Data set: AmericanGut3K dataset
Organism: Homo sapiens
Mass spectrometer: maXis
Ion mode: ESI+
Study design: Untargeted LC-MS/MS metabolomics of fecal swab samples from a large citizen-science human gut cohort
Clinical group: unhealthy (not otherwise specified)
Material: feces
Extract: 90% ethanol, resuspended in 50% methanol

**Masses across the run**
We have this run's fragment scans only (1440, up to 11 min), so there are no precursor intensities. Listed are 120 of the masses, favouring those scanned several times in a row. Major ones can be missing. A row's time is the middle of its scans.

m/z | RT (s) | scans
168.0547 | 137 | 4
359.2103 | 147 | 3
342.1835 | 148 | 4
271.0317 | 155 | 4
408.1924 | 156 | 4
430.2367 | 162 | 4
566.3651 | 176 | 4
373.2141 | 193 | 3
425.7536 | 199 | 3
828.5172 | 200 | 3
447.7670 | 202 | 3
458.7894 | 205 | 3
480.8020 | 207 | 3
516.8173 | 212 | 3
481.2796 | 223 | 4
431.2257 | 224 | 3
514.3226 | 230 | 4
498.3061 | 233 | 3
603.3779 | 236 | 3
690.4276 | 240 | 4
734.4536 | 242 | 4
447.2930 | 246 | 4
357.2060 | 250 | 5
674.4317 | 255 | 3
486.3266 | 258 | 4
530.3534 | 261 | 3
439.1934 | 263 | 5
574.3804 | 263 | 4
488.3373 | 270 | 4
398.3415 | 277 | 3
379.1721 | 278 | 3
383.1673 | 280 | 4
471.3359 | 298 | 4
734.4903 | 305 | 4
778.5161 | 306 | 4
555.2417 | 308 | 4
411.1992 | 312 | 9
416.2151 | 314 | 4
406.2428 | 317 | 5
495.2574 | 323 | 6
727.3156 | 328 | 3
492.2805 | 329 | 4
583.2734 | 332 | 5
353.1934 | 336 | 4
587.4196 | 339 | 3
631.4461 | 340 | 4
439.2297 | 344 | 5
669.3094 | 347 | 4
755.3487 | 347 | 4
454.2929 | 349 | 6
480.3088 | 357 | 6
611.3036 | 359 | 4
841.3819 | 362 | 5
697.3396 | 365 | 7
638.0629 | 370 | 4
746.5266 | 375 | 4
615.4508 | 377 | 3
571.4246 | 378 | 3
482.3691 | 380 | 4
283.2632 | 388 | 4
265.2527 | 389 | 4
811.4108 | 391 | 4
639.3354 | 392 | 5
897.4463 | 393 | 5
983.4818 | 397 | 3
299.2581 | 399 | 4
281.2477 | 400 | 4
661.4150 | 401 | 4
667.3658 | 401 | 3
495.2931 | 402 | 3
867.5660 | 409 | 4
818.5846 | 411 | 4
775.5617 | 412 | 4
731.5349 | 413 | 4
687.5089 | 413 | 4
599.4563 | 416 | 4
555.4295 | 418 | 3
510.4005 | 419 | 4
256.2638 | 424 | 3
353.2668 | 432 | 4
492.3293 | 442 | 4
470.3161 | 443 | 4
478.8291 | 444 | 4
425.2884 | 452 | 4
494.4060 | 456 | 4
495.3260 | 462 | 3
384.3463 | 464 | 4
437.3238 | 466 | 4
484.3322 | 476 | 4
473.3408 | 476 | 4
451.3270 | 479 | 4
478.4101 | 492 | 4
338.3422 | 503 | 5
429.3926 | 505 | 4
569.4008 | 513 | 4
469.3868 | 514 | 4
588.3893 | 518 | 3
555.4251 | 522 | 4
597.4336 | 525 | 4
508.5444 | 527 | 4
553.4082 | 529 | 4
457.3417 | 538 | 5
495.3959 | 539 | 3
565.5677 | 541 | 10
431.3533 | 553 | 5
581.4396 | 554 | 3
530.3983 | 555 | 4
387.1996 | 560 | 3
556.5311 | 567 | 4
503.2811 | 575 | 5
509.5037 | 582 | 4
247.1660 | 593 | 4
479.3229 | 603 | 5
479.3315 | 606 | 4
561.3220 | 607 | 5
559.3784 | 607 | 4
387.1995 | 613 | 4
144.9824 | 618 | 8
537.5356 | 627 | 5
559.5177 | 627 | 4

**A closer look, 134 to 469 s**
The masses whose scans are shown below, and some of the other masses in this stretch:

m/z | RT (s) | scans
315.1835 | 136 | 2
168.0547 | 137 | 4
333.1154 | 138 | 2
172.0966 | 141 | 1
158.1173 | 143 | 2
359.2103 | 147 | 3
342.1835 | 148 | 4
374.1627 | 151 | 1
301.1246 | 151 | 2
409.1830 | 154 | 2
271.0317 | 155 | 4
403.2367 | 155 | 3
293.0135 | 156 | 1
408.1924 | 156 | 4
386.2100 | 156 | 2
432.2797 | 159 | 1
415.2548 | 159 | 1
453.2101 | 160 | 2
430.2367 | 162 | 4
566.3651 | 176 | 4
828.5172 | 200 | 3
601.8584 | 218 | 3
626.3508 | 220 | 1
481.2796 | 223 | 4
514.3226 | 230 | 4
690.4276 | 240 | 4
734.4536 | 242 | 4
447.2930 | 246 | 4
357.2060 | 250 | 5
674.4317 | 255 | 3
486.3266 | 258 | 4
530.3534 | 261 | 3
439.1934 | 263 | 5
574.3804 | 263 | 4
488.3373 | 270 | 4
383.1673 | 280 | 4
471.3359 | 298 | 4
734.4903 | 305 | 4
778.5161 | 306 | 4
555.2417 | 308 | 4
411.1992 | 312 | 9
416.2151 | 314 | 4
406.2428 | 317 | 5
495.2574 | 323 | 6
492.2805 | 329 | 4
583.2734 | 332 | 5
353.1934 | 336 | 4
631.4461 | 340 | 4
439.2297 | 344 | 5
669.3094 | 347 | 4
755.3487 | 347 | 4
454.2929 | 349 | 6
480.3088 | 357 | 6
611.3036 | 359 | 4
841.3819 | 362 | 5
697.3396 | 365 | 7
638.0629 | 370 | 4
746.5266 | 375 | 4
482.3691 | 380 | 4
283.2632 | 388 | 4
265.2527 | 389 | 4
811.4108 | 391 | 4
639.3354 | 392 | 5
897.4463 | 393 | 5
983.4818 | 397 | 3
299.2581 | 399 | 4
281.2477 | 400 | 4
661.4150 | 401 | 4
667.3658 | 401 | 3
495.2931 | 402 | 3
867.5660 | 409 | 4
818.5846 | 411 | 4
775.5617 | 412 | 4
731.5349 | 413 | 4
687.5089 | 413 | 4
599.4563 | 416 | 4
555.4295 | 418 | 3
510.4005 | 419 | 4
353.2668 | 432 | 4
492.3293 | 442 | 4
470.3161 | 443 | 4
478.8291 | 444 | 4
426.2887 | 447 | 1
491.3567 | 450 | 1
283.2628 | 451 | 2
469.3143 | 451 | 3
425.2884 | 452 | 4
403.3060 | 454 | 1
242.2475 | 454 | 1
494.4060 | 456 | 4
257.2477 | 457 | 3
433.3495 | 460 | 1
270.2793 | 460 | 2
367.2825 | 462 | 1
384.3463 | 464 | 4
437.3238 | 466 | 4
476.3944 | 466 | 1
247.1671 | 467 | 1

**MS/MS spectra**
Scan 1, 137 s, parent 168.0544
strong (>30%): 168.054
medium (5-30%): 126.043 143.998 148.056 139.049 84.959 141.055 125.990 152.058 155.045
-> Losses from the precursor: C2H2O to 126.043.

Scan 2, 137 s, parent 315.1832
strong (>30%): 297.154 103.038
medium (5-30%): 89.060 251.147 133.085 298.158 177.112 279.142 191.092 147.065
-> Reads as magnesium adduct ion (MgC15H31O3S+). (p = 0.50)

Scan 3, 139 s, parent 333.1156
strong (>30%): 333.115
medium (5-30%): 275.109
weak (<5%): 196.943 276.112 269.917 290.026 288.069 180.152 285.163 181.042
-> Best ion formula, uncertain: C12H22NaO9+. (p = 0.51).
Assigned peaks: 275.109 C10H20NaO7+ loss of C2H2O2; 333.115 C12H22NaO9+ (precursor)

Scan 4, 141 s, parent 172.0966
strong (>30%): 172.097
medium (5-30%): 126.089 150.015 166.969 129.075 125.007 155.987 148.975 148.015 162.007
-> Composition C8H14NO3+; not identified further. This scan alone may not settle the call.

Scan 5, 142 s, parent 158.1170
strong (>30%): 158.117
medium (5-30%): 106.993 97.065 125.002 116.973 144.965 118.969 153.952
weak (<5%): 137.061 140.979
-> Composition C8H16NO2+; not identified further. This scan alone may not settle the call.

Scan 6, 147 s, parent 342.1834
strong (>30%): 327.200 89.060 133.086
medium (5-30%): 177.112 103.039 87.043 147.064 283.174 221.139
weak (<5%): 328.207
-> Reads as magnesium adduct ion (MgC18H28N3S+). (p = 0.64)

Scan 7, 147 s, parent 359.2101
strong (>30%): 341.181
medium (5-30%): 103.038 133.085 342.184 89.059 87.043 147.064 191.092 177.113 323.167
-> Reads as magnesium adduct ion (MgC17H35O4S+). (p = 0.81)

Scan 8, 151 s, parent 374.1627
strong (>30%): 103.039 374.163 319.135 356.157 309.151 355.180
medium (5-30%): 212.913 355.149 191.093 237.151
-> Small ions: 103.039 C4H7O3+.

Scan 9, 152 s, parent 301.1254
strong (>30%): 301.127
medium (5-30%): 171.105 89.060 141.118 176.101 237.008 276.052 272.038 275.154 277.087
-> Best ion formula, uncertain: C12H22NaO7+. Another ion of the same compound would help confirm this.

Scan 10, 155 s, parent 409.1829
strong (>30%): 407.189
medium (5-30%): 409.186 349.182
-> Best ion formula, uncertain: C16H34KO9+. Another ion of the same compound would help confirm this. Some main peaks are unassigned, so the spectrum may be mixed.

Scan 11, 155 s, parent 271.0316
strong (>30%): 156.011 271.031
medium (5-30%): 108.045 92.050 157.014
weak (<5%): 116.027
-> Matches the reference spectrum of sulfamethizole. Formula C9H10N4O2S2, ion [M+H]+, structure Cc1nnc(NS(=O)(=O)c2ccc(N)cc2)s1.
Assigned peaks: 92.050 C6H6N+ from *c1ccc(N)cc1; 108.045 C6H6NO+; 116.027 C3H6N3S+; 156.011 C6H6NO2S+ from *S(=O)(=O)c1ccc(N)cc1; 271.031 C9H11N4O2S2+ (precursor)

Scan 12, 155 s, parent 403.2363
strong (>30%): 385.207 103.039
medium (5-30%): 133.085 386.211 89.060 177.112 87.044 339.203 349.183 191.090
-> Reads as magnesium adduct ion (MgC14H36N4O6Na+). (p = 0.73)

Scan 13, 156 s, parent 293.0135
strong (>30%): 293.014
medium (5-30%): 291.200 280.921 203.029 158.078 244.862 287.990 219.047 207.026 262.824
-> Appears at about the same time as scan 11, and together they fit one molecule, C9H10N4O2S2, as [M+H]+ there and [M+Na]+ here. So this ion is probably C9H10N4NaO2S2+.

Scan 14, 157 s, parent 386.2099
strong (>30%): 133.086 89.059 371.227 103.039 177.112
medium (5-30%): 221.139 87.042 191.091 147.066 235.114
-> Reads as magnesium adduct ion (MgC13H34N2O9+). (p = 0.74)

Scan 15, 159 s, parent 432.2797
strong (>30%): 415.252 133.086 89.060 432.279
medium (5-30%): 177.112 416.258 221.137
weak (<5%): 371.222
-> [M+NH4]+ of C18H38O10, probably Nonaethylene glycol, OCCOCCOCCOCCOCCOCCOCCOCCOCCO. (p = 0.87).
Assigned peaks: 89.060 C4H9O2+ from *CCOCCO; 133.086 C6H13O3+ from *CCOCCOCCO; 177.112 C8H17O4+ from *CCOCCOCCOCCO; 221.137 C10H21O5+ from *CCOCCOCCOCCOCCO; 415.252 C18H39O10+ loss of NH3; 432.279 C18H42NO10+ (precursor)
Structure candidates for C18H38O10 [M+NH4]+, most likely first: Nonaethylene glycol, OCCOCCOCCOCCOCCOCCOCCOCCOCCO: 0.87; none of these: 0.13

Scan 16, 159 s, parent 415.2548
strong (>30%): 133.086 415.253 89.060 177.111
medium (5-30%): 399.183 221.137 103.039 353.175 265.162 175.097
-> Comes out with scan 15, and the two masses fit one molecule, C18H38O10, as [M+NH4]+ there and [M+H]+ here. [M+H]+ of C18H38O10. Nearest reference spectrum Nonaethylene glycol, OCCOCCOCCOCCOCCOCCOCCOCCOCCO; the fit is partial, so an isomer is as likely.
Assigned peaks: 89.060 C4H9O2+; 133.086 C6H13O3+; 175.097 C8H15O4+; 177.111 C8H17O4+; 221.137 C10H21O5+; 415.253 C18H39O10+ (precursor)

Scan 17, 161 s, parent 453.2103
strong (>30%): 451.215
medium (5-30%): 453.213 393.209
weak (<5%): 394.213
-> Elutes with scan 15, and the two masses fit one molecule, C18H38O10, as [M+NH4]+ there and [M+K]+ here. So this ion is probably C18H38KO10+.

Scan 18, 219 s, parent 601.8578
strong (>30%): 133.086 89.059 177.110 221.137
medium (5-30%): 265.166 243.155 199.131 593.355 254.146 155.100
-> Small ions: 89.059 C4H9O2+.

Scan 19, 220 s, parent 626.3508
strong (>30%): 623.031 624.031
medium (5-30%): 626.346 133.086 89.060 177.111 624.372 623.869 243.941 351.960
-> Best ion formula, uncertain: C30H53NNaO11+. Another ion of the same compound would help confirm this. Some main peaks are unassigned, so the spectrum may be mixed.

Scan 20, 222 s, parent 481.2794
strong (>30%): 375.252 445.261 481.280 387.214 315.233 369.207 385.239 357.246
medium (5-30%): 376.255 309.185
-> Likely formula C26H40O8 ([M+H]+, ion C26H41O8+). This scan alone may not settle the call. (p = 0.74).
Assigned peaks: 315.233 C21H31O2+; 369.207 C23H29O4+; 375.252 C23H35O4+; 387.214 C23H31O5+; 481.280 C26H41O8+ (precursor)

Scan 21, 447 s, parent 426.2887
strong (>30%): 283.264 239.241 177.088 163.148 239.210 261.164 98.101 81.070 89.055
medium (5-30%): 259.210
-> Best ion formula, uncertain: C22H42NaO6+. What was isolated is the M+1 isotope of that ion.

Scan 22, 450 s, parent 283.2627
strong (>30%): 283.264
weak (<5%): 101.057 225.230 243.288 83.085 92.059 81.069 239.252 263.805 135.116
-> Composition C18H35O2+; not identified further. This scan alone may not settle the call.

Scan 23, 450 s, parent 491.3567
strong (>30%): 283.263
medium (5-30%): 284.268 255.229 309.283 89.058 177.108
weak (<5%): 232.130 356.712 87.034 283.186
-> [M+H]+ of C26H50O8; a weak lead is CCCCCCCCCCCCCCCC(=O)OCCOCCOCCOCCOCC(=O)O or something close to it. This scan alone may not settle the call. (p = 0.67).
Assigned peaks: 283.263 C18H35O2+

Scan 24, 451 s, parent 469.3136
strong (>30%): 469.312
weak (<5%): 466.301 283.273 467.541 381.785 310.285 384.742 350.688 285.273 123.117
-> Best ion formula, uncertain: C26H45O7+. This scan alone may not settle the call.

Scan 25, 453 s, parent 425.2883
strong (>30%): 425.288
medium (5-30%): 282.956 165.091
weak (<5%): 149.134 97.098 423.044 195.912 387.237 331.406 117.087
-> Best ion formula, uncertain: C22H42NaO6+. This scan alone may not settle the call.

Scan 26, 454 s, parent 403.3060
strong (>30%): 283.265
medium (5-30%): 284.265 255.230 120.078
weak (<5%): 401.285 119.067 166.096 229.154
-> Best ion formula, uncertain: C22H43O6+. Another ion of the same compound would help confirm this.

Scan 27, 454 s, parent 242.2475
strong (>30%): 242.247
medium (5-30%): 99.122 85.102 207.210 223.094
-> Composition C15H32NO+; not identified further.

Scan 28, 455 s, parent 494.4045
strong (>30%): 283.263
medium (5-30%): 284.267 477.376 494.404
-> Composition C26H56NO7+; not identified further. Some main peaks are unassigned, so the spectrum may be mixed.

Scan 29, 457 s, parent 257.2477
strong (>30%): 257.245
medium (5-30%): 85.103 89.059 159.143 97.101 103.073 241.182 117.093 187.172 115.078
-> Likely formula C16H32O2 ([M+H]+, ion C16H33O2+).

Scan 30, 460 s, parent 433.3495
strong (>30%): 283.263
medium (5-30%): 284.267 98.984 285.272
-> Likely 2-[2-[2-(2-hydroxyethoxy)ethoxy]ethoxy]ethyl hexadecanoate, CCCCCCCCCCCCCCCC(=O)OCCOCCOCCOCCO or a close isomer (C24H48O6, [M+H]+). (p = 0.80).
Assigned peaks: 283.263 C18H35O2+

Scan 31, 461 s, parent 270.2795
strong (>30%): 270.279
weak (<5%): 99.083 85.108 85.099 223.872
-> Composition C17H36NO+; not identified further.

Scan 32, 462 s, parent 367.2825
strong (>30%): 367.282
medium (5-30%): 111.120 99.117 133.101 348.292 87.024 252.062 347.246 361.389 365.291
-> Best ion formula, uncertain: C22H39O4+. This scan alone may not settle the call.

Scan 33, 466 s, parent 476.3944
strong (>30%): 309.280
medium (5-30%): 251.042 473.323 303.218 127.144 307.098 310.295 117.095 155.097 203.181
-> Best ion formula, uncertain: C26H54NO6+. Some main peaks are unassigned, so the spectrum may be mixed.

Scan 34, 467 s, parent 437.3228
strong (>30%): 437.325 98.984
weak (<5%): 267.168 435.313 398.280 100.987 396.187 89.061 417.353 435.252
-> Best ion formula, uncertain: C24H46NaO5+. Another ion of the same compound would help confirm this. (p = 0.70)

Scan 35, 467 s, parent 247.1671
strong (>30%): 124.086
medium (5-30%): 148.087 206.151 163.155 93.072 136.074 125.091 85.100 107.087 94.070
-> Best ion formula, uncertain: C12H19N6+. This scan alone may not settle the call. (p = 0.75).
Assigned peaks: 124.086 C6H10N3+; 148.087 C8H10N3+ loss of C4H9N3; 206.151 C11H18N4+•

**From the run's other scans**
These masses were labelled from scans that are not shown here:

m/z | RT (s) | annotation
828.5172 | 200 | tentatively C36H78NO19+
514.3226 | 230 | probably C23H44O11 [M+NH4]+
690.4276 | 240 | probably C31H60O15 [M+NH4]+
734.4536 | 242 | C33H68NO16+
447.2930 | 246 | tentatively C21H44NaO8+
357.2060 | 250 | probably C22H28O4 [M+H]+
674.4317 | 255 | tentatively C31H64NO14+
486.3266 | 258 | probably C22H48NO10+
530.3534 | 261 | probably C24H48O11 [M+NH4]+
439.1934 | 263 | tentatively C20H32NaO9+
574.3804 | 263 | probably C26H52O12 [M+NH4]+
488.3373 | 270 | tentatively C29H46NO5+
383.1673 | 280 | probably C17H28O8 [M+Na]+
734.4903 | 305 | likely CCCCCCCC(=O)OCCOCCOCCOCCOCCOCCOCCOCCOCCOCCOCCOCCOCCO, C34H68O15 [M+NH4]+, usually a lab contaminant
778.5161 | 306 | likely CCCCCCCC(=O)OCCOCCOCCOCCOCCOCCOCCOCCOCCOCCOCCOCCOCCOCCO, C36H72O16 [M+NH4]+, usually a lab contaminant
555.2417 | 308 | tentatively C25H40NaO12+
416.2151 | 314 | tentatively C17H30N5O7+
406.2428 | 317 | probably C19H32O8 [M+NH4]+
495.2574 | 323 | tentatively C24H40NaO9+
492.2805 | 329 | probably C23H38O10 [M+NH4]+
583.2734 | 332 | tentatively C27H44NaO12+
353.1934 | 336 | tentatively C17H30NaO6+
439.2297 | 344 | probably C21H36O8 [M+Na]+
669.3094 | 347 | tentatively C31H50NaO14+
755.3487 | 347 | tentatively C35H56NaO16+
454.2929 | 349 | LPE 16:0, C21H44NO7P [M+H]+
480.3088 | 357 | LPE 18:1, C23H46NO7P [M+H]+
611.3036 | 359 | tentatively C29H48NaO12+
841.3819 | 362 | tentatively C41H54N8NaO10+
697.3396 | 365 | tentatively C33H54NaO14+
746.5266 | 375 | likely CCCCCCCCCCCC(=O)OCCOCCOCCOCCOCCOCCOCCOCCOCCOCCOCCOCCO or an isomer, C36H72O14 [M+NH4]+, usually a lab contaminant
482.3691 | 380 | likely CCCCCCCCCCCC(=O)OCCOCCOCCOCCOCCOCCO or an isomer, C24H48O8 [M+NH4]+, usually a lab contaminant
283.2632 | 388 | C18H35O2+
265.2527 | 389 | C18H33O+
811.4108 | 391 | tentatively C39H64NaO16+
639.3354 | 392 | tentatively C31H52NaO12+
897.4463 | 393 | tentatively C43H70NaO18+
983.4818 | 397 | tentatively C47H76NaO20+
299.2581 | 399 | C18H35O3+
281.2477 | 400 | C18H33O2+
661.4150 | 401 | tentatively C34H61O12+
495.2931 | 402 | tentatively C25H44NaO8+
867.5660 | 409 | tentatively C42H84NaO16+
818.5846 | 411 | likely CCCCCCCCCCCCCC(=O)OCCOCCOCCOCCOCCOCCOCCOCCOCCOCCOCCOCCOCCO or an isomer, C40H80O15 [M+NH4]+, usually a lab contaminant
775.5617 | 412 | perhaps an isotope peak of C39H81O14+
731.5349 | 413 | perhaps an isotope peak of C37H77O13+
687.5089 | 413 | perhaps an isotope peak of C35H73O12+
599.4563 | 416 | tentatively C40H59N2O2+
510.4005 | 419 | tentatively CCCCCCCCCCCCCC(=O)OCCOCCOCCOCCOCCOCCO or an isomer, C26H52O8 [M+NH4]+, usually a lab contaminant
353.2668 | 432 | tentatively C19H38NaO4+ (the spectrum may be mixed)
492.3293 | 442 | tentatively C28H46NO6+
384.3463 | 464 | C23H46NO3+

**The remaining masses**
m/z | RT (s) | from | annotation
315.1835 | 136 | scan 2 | probably a magnesium adduct ion, in a PEG-type series, so probably a contaminant
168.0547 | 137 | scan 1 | unlabelled
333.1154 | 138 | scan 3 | tentatively C12H22NaO9+
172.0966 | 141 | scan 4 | probably C8H14NO3+
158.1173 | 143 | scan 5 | probably C8H16NO2+
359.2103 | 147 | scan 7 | probably a magnesium adduct ion, in a PEG-type series, so probably a contaminant
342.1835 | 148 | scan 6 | probably a magnesium adduct ion, in a PEG-type series, so probably a contaminant
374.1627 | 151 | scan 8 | unlabelled
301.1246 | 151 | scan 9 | tentatively C12H22NaO7+
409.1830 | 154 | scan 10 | tentatively C16H34KO9+ (the spectrum may be mixed)
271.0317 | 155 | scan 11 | putatively sulfamethizole, C9H10N4O2S2 [M+H]+, often an added standard
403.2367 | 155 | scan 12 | probably a magnesium adduct ion, in a PEG-type series, so probably a contaminant
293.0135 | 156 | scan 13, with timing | probably [M+Na]+ of the molecule that gives 271.0317 (putatively sulfamethizole), often an added standard
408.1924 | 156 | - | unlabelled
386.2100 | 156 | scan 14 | probably a magnesium adduct ion, in a PEG-type series, so probably a contaminant
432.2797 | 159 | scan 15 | likely Nonaethylene glycol, C18H38O10 [M+NH4]+, usually a lab contaminant
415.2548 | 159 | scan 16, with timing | probably [M+H]+ of the molecule that gives 432.2797 (likely Nonaethylene glycol), usually a lab contaminant
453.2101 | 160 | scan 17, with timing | probably [M+K]+ of the molecule that gives 432.2797 (likely Nonaethylene glycol), usually a lab contaminant
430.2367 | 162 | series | probably an ethoxylated polymer, one of a series 44.026 Da apart in neutral mass
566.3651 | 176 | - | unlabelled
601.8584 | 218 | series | probably an ethoxylated polymer, one of a series 44.026 Da apart in neutral mass
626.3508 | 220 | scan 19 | tentatively C30H53NNaO11+ (the spectrum may be mixed)
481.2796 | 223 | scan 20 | probably C26H40O8 [M+H]+
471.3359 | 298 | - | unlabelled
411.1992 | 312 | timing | probably [M+Na]+ of the molecule that gives 406.2428 (C19H32O8)
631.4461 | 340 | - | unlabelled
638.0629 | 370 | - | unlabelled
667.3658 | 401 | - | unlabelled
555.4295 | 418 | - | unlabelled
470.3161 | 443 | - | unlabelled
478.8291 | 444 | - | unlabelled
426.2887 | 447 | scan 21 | perhaps an isotope peak of C22H42NaO6+
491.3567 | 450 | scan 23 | tentatively CCCCCCCCCCCCCCCC(=O)OCCOCCOCCOCCOCC(=O)O or an isomer, C26H50O8 [M+H]+, usually a lab contaminant
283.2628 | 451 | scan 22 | probably C18H35O2+
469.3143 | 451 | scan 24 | tentatively C26H45O7+
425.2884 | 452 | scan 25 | tentatively C22H42NaO6+
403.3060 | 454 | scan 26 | tentatively C22H43O6+
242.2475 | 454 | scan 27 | probably C15H32NO+
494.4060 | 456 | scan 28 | probably C26H56NO7+ (the spectrum may be mixed)
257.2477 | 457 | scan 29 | probably C16H32O2 [M+H]+
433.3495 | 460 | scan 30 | likely 2-[2-[2-(2-hydroxyethoxy)ethoxy]ethoxy]ethyl hexadecanoate or an isomer, C24H48O6 [M+H]+, usually a lab contaminant
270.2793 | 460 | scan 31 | probably C17H36NO+
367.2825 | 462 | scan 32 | tentatively C22H39O4+
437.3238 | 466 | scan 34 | tentatively C24H46NaO5+
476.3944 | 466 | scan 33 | tentatively C26H54NO6+ (the spectrum may be mixed)
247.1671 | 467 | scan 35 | tentatively C12H19N6+

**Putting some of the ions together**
- At 155 s, 2 masses probably come from one molecule, putatively sulfamethizole (C9H10N4O2S2), often an added standard: 271.0317 [M+H]+ and 293.0135 [M+Na]+.
- At 159 s, 3 masses probably come from one molecule, likely Nonaethylene glycol (C18H38O10), usually a lab contaminant: 432.2797 [M+NH4]+, 415.2548 [M+H]+ and 453.2101 [M+K]+.
- At 317 s, 2 masses probably come from one molecule, C19H32O8: 406.2428 [M+NH4]+ and 411.1992 [M+Na]+.